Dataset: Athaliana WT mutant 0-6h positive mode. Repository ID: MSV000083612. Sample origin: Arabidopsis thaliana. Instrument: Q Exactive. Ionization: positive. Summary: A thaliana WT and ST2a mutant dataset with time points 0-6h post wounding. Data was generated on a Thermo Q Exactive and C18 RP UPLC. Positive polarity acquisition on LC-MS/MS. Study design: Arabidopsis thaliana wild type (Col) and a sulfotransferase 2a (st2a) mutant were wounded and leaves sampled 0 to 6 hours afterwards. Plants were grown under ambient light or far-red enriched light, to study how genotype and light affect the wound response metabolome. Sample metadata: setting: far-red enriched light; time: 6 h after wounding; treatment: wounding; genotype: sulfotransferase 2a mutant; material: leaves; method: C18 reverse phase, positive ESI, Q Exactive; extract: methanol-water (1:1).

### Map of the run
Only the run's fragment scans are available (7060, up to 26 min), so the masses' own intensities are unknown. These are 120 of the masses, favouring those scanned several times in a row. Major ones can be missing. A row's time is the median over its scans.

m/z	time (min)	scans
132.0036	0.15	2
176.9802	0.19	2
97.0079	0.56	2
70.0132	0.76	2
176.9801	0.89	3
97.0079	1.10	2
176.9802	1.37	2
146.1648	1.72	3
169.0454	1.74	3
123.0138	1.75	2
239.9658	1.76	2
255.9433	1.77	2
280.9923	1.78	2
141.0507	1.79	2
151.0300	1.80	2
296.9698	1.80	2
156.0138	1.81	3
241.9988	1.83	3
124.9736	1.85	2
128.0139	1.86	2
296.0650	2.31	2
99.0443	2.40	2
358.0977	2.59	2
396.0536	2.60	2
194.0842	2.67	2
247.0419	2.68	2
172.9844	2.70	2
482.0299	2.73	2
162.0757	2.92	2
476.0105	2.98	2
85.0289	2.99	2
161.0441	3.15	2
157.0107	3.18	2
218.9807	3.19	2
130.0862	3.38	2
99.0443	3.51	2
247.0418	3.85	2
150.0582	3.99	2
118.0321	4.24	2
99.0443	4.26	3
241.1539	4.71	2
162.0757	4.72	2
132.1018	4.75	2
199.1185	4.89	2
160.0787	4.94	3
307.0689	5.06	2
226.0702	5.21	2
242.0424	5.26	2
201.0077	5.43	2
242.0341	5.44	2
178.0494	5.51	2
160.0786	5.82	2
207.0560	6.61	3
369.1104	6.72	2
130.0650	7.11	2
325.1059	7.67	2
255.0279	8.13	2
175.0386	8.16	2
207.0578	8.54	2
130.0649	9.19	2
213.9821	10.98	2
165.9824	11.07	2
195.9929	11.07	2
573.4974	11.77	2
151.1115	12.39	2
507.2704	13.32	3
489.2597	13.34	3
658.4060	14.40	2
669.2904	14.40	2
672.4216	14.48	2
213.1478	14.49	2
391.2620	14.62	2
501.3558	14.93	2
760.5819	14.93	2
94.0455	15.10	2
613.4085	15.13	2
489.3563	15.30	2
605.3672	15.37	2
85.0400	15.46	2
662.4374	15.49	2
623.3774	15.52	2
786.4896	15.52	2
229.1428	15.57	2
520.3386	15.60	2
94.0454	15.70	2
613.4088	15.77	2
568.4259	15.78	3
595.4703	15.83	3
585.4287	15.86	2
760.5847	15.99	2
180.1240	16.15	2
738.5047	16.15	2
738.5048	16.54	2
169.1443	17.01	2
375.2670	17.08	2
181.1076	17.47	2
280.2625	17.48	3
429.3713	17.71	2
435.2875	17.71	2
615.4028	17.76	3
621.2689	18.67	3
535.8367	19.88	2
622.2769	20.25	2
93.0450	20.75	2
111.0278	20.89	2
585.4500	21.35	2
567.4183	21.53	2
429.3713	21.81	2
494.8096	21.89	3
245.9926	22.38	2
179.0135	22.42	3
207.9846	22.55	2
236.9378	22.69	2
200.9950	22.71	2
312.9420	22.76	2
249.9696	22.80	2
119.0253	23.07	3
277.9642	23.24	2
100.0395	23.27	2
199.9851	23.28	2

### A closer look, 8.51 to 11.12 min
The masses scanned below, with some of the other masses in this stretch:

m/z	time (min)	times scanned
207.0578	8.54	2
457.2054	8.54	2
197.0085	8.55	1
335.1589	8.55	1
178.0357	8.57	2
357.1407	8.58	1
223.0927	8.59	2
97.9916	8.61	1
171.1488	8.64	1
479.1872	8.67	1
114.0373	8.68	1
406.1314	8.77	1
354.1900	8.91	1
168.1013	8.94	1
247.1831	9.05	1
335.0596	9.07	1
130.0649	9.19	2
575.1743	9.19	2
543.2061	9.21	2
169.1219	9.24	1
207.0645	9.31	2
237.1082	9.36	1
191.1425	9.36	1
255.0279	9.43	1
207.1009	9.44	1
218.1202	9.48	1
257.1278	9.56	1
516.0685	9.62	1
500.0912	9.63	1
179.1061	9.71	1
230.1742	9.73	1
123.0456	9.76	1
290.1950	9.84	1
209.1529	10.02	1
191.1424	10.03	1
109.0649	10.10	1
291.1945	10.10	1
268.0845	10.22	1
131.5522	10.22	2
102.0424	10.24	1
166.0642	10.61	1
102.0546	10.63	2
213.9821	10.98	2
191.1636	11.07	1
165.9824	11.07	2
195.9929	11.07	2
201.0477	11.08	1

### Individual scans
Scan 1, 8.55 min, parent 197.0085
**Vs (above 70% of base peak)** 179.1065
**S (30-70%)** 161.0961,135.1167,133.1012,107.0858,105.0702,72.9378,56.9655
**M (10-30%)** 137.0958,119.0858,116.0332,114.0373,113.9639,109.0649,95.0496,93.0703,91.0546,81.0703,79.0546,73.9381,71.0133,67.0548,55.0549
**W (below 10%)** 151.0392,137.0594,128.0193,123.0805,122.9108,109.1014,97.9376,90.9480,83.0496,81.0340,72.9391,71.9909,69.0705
Small ions: 71.0133 C3H3O2+. No confident formula. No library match.

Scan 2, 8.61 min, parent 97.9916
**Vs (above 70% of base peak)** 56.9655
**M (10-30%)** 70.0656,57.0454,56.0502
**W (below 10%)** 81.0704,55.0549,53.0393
No confident formula. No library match.

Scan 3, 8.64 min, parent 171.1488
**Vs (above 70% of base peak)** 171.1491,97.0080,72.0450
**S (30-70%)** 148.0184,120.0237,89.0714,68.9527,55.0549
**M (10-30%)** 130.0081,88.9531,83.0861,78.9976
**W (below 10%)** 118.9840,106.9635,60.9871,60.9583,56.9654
Ion formula C9H19N2O+; adduct and structure open. Much of the strong signal is not assigned to this ion.

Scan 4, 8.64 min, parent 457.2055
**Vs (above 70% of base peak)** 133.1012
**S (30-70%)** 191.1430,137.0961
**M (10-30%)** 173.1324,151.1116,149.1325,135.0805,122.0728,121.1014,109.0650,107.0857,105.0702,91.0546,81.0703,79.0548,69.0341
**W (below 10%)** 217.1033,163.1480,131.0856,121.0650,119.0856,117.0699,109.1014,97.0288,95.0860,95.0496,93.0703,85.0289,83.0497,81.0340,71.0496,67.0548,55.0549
C22H33O10+; most likely C22H32O10 as [M+H]+. No structure assigned. Likely class: Fatty Acyls.
Peak assignments:
  m/z 55.0549 C4H7+
  m/z 67.0548 C5H7+
  m/z 69.0341 C4H5O+
  m/z 71.0496 C4H7O+
  m/z 79.0548 C6H7+
  m/z 81.0340 C5H5O+
  m/z 81.0703 C6H9+
  m/z 83.0497 C5H7O+
  m/z 85.0289 C4H5O2+
  m/z 91.0546 C7H7+
  m/z 93.0703 C7H9+
  m/z 95.0496 C6H7O+
  m/z 95.0860 C7H11+
  m/z 97.0288 C5H5O2+
  m/z 105.0702 C8H9+
  m/z 107.0857 C8H11+
  m/z 109.0650 C7H9O+
  m/z 109.1014 C8H13+
  m/z 117.0699 C9H9+
  m/z 119.0856 C9H11+
  m/z 121.0650 C8H9O+
  m/z 121.1014 C9H13+
  m/z 122.0728 C8H10O+•
  m/z 131.0856 C10H11+
  m/z 133.1012 C10H13+
  m/z 135.0805 C9H11O+
  m/z 137.0961 C9H13O+
  m/z 149.1325 C11H17+
  m/z 151.1116 C10H15O+
  m/z 163.1480 C12H19+
  m/z 173.1324 C13H17+
  m/z 191.1430 C13H19O+
Possible structures for C22H32O10 [M+H]+ (probability):
  CC1=CC(=O)CC(C)(C)C1C=CC(C)OC1OC(COC(=O)CC(=O)O)C(O)C(O)C1O (in silico) (0.21)
  other (0.79)

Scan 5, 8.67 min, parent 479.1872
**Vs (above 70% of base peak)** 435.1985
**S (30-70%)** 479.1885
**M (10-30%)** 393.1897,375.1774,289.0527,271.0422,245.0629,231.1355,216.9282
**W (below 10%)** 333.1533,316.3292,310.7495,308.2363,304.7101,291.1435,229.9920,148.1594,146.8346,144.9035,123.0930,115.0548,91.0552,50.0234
C22H32NaO10+; most likely C22H32O10 as [M+Na]+. No structure assigned.
Peak assignments:
  m/z 91.0552 C7H7+
  m/z 115.0548 C9H7+
  m/z 231.1355 C13H20NaO2+
  m/z 245.0629 C8H14NaO7+
  m/z 271.0422 C9H12NaO8+
  m/z 289.0527 C9H14NaO9+ (loss of C13H18O)
  m/z 333.1533 C13H26NaO8+ (loss of C9H6O2)
  m/z 375.1774 C19H28NaO6+ (loss of C3H4O4)
  m/z 393.1897 C19H30NaO7+ (loss of C3H2O3)
  m/z 435.1985 C21H32NaO8+ (loss of CO2)
  m/z 479.1885 C22H32NaO10+ (precursor)
Possible structures for C22H32O10 [M+Na]+ (probability):
  CC1=CC(=O)CC(C)(C)C1C=CC(C)OC1OC(COC(=O)CC(=O)O)C(O)C(O)C1O (in silico) (0.16)
  other (0.84)

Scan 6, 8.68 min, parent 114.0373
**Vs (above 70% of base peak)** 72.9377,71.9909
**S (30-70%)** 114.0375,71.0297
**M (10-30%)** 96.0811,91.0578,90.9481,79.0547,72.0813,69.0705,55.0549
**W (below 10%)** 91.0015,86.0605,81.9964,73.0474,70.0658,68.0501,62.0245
Ion formula C5H8NS+; adduct and structure open. A better scan would help confirm this.

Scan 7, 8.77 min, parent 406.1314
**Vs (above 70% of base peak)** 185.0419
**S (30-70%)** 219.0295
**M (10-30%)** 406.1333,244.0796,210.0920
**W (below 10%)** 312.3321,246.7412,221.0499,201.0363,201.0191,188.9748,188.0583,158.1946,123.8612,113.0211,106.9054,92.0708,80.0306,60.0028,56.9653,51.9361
C15H29NNaO6S2+; most likely C15H29NO6S2 as [M+Na]+. No structure assigned.
Peak assignments:
  m/z 92.0708 C3H10NO2+
  m/z 113.0211 C3H6NaO3+
  m/z 406.1333 C15H29NNaO6S2+ (precursor)
Possible structures for C15H29NO6S2 [M+Na]+ (probability):
  CSCCCCCCCC(=NO)SC1OC(CO)C(O)C(O)C1O (0.51)
  other (0.49)

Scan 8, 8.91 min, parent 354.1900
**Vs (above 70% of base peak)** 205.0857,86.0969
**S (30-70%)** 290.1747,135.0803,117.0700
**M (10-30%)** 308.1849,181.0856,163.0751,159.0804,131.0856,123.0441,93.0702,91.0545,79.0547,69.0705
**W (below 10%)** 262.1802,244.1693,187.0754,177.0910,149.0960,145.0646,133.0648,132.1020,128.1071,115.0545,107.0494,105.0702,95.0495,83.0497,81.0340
Ion formula C18H28NO6+; adduct and structure open. Likely class: Carboxylic acids and derivatives.
Peak assignments:
  m/z 69.0705 C5H9+
  m/z 79.0547 C6H7+
  m/z 81.0340 C5H5O+
  m/z 83.0497 C5H7O+
  m/z 86.0969 C5H12N+
  m/z 91.0545 C7H7+
  m/z 93.0702 C7H9+
  m/z 95.0495 C6H7O+
  m/z 105.0702 C8H9+
  m/z 107.0494 C7H7O+
  m/z 115.0545 C9H7+
  m/z 117.0700 C9H9+
  m/z 123.0441 C7H7O2+
  m/z 128.1071 C7H14NO+
  m/z 131.0856 C10H11+
  m/z 132.1020 C6H14NO2+
  m/z 133.0648 C9H9O+
  m/z 135.0803 C9H11O+
  m/z 145.0646 C10H9O+
  m/z 149.0960 C10H13O+
  m/z 159.0804 C11H11O+ (loss of C7H17NO5)
  m/z 163.0751 C10H11O2+ (loss of C8H17NO4)
  m/z 177.0910 C11H13O2+ (loss of C7H15NO4)
  m/z 181.0856 C10H13O3+ (loss of C8H15NO3)
  m/z 187.0754 C12H11O2+
  m/z 205.0857 C12H13O3+ (loss of C6H15NO3)
  m/z 244.1693 C16H22NO+ (loss of C2H6O5)
  m/z 262.1802 C16H24NO2+ (loss of C2H4O4)
  m/z 290.1747 C17H24NO3+ (loss of CH2O2 + H2O)

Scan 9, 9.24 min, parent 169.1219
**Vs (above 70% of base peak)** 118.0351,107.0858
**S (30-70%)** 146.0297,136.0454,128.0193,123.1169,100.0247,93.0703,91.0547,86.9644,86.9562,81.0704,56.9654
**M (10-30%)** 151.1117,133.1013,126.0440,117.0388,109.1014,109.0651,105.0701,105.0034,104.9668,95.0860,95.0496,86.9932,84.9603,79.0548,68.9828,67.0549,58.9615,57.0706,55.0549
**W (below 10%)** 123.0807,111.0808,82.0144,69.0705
C10H17O2+; most likely C10H16O2 as [M+H]+. No structure assigned. Much of the strong signal is not assigned to this ion.

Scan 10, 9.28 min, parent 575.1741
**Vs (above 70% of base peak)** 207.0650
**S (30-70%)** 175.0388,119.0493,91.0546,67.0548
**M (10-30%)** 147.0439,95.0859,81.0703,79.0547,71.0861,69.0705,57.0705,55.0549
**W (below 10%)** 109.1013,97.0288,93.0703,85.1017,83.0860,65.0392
Ion formula C28H31O13+; adduct and structure open. A better scan would help confirm this.
Peak assignments:
  m/z 55.0549 C4H7+
  m/z 57.0705 C4H9+
  m/z 65.0392 C5H5+
  m/z 67.0548 C5H7+
  m/z 69.0705 C5H9+
  m/z 71.0861 C5H11+
  m/z 79.0547 C6H7+
  m/z 81.0703 C6H9+
  m/z 83.0860 C6H11+
  m/z 85.1017 C6H13+
  m/z 91.0546 C7H7+
  m/z 93.0703 C7H9+
  m/z 95.0859 C7H11+
  m/z 97.0288 C5H5O2+
  m/z 109.1013 C8H13+
  m/z 119.0493 C8H7O+
  m/z 147.0439 C9H7O2+
  m/z 175.0388 C10H7O3+
  m/z 207.0650 C11H11O4+

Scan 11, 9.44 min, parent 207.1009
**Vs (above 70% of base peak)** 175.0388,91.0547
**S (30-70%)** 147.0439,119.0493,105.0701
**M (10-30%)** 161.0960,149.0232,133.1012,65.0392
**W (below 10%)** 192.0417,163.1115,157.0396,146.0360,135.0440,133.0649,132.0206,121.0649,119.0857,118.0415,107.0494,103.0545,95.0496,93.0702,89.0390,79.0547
Ion formula C12H15O3+; adduct and structure open.
Peak assignments:
  m/z 65.0392 C5H5+ (loss of C7H10O3)
  m/z 79.0547 C6H7+ (loss of C6H8O3)
  m/z 89.0390 C7H5+ (loss of C5H10O3)
  m/z 91.0547 C7H7+ (loss of C5H8O3)
  m/z 93.0702 C7H9+ (loss of C5H6O3)
  m/z 95.0496 C6H7O+ (loss of C6H8O2)
  m/z 103.0545 C8H7+ (loss of C4H8O3)
  m/z 105.0701 C8H9+ (loss of C4H6O3)
  m/z 107.0494 C7H7O+ (loss of C5H8O2)
  m/z 119.0493 C8H7O+ (loss of C4H8O2)
  m/z 119.0857 C9H11+ (loss of C3H4O3)
  m/z 121.0649 C8H9O+ (loss of C4H6O2)
  m/z 133.0649 C9H9O+ (loss of C3H6O2)
  m/z 133.1012 C10H13+ (loss of C2H2O3)
  m/z 135.0440 C8H7O2+ (loss of C4H8O)
  m/z 147.0439 C9H7O2+ (loss of C3H8O)
  m/z 149.0232 C8H5O3+ (loss of C4H10)
  m/z 161.0960 C11H13O+ (loss of CH2O2)
  m/z 163.1115 C11H15O+ (loss of CO2)

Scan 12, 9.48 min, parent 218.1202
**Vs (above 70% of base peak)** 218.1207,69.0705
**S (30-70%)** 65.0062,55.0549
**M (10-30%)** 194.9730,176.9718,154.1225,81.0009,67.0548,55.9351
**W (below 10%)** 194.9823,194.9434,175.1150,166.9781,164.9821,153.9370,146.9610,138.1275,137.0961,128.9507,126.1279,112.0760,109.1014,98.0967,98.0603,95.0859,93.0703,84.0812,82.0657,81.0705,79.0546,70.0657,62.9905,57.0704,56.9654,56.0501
Tentative composition C10H20NO2S+. This spectrum alone may not be enough to confirm it.
Peak assignments:
  m/z 55.0549 C4H7+ (loss of C6H13NO2S)
  m/z 56.0501 C3H6N+ (loss of C7H14O2S)
  m/z 57.0704 C4H9+ (loss of C6H11NO2S)
  m/z 62.9905 CH3OS+ (loss of C9H17NO)
  m/z 65.0062 CH5OS+ (loss of C9H15NO)
  m/z 67.0548 C5H7+ (loss of C5H13NO2S)
  m/z 69.0705 C5H9+ (loss of C5H11NO2S)
  m/z 70.0657 C4H8N+ (loss of C6H12O2S)
  m/z 79.0546 C6H7+
  m/z 81.0009 CH5O2S+ (loss of C9H15N)
  m/z 81.0705 C6H9+ (loss of C4H11NO2S)
  m/z 82.0657 C5H8N+ (loss of C5H12O2S)
  m/z 84.0812 C5H10N+ (loss of C5H10O2S)
  m/z 93.0703 C7H9+
  m/z 95.0859 C7H11+ (loss of C3H9NO2S)
  m/z 98.0603 C5H8NO+ (loss of C5H12OS)
  m/z 98.0967 C6H12N+ (loss of C4H8O2S)
  m/z 109.1014 C8H13+ (loss of C2H7NO2S)
  m/z 112.0760 C6H10NO+ (loss of C4H10OS)
  m/z 126.1279 C8H16N+ (loss of C2H4O2S)
  m/z 137.0961 C9H13O+
  m/z 138.1275 C9H16N+ (loss of CH4O2S)
  m/z 154.1225 C9H16NO+ (loss of CH4OS)
  m/z 175.1150 C9H19OS+ (loss of HNCO)
  m/z 218.1207 C10H20NO2S+ (precursor)
Possible structures for C10H19NO2S [M+H]+ (probability):
  9-methylsulfonylnonanenitrile, CS(=O)(=O)CCCCCCCCC#N (0.33)
  other (0.67)

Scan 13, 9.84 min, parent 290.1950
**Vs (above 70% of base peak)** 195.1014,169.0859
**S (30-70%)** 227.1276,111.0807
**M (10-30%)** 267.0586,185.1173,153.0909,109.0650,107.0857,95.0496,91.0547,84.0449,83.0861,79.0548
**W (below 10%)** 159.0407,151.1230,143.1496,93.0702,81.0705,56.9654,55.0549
C14H28NO5+; most likely C14H24O5 as [M+NH4]+. No structure assigned.
Peak assignments:
  m/z 55.0549 C4H7+
  m/z 79.0548 C6H7+
  m/z 81.0705 C6H9+
  m/z 83.0861 C6H11+
  m/z 91.0547 C7H7+
  m/z 93.0702 C7H9+
  m/z 95.0496 C6H7O+
  m/z 107.0857 C8H11+
  m/z 109.0650 C7H9O+
  m/z 111.0807 C7H11O+ (loss of C7H17NO4)
  m/z 153.0909 C9H13O2+
  m/z 185.1173 C10H17O3+ (loss of C4H11NO2)
  m/z 195.1014 C11H15O3+
  m/z 227.1276 C12H19O4+

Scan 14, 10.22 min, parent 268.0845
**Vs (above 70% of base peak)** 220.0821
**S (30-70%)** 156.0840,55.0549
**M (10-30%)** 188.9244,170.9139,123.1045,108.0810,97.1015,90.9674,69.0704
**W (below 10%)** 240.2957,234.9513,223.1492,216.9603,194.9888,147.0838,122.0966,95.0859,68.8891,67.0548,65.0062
Losses from the precursor: CH4S to 220.0821. Ranked ion formulas (unconfirmed): C9H18NO6S+, score 0.69. If right, neutral C9H17NO6S, [M+H]+. Assuming C9H18NO6S+: fragment formulas: 220.0821 C8H14NO6+, 156.0840 C8H14NS+, 147.0838 C7H15OS+, 122.0966 C8H12N+, 108.0810 C7H10N+, 97.1015 C7H13+, 95.0859 C7H11+, 69.0704 C5H9+, 67.0548 C5H7+, 65.0062 CH5OS+, 55.0549 C4H7+. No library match.

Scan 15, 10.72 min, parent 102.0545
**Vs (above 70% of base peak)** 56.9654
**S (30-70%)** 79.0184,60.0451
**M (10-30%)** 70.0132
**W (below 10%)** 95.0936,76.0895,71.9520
C4H8NO2+; most likely C4H7NO2 as [M+H]+. No structure assigned. Much of the strong signal is not assigned to this ion.

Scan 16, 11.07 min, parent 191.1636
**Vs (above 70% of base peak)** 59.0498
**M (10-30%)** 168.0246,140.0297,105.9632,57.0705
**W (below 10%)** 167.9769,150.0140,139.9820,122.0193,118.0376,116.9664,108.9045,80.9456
C10H23O3+; most likely C10H22O3 as [M+H]+. No structure assigned. Likely class: Organooxygen compounds.
Peak assignments:
  m/z 57.0705 C4H9+ (loss of C6H14O3)
  m/z 59.0498 C3H7O+ (loss of C7H16O2)

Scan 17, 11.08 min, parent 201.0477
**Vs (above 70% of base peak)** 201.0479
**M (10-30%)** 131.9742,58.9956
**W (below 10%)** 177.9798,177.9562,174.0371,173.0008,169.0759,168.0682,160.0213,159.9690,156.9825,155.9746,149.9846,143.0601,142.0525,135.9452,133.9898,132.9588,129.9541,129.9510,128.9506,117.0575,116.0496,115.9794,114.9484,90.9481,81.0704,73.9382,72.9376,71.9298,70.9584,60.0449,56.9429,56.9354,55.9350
C11H9N2S+; most likely C11H8N2S as [M+H]+. No structure assigned.

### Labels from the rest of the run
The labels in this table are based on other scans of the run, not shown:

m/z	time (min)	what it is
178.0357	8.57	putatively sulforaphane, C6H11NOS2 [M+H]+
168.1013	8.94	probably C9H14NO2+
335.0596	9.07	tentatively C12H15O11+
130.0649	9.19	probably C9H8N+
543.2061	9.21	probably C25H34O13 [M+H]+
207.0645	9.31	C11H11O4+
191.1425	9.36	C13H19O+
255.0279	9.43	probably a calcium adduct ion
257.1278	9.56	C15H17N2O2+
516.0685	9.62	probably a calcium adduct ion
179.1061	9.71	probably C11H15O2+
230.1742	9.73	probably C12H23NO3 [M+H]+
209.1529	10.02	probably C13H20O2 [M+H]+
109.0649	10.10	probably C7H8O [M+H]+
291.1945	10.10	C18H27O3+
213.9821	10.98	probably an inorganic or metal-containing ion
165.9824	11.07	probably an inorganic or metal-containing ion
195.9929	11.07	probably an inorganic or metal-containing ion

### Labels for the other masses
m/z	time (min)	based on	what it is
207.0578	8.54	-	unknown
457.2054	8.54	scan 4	probably C22H32O10 [M+H]+
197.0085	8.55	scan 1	unknown
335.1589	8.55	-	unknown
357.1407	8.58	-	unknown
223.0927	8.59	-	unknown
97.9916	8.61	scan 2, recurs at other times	unknown (perhaps background, or a peak's tail)
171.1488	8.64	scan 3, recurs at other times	probably C9H19N2O+ (the spectrum may be mixed) (perhaps background, or a peak's tail)
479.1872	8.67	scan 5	probably C22H32O10 [M+Na]+
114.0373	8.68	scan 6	probably C5H8NS+
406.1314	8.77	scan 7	probably C15H29NO6S2 [M+Na]+
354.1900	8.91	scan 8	C18H28NO6+
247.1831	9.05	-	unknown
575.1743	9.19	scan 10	probably C28H31O13+
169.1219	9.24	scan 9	probably C10H16O2 [M+H]+ (the spectrum may be mixed)
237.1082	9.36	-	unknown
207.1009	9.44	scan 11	C12H15O3+
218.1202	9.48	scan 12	tentatively C10H20NO2S+
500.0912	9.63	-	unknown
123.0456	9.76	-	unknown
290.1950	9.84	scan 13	probably C14H24O5 [M+NH4]+
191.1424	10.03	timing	probably [M+H-H2O]+ of the molecule that gives 209.1529 (C13H20O2)
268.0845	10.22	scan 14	unknown
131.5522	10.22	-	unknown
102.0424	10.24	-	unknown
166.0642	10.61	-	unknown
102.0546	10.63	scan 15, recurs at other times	probably C4H7NO2 [M+H]+ (the spectrum may be mixed) (perhaps background, or a peak's tail)
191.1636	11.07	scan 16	probably C10H22O3 [M+H]+
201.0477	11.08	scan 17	probably C11H8N2S [M+H]+

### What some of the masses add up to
- At 10.02 min, 2 masses probably come from one molecule, C13H20O2: 209.1529 [M+H]+ and 191.1424 [M+H-H2O]+.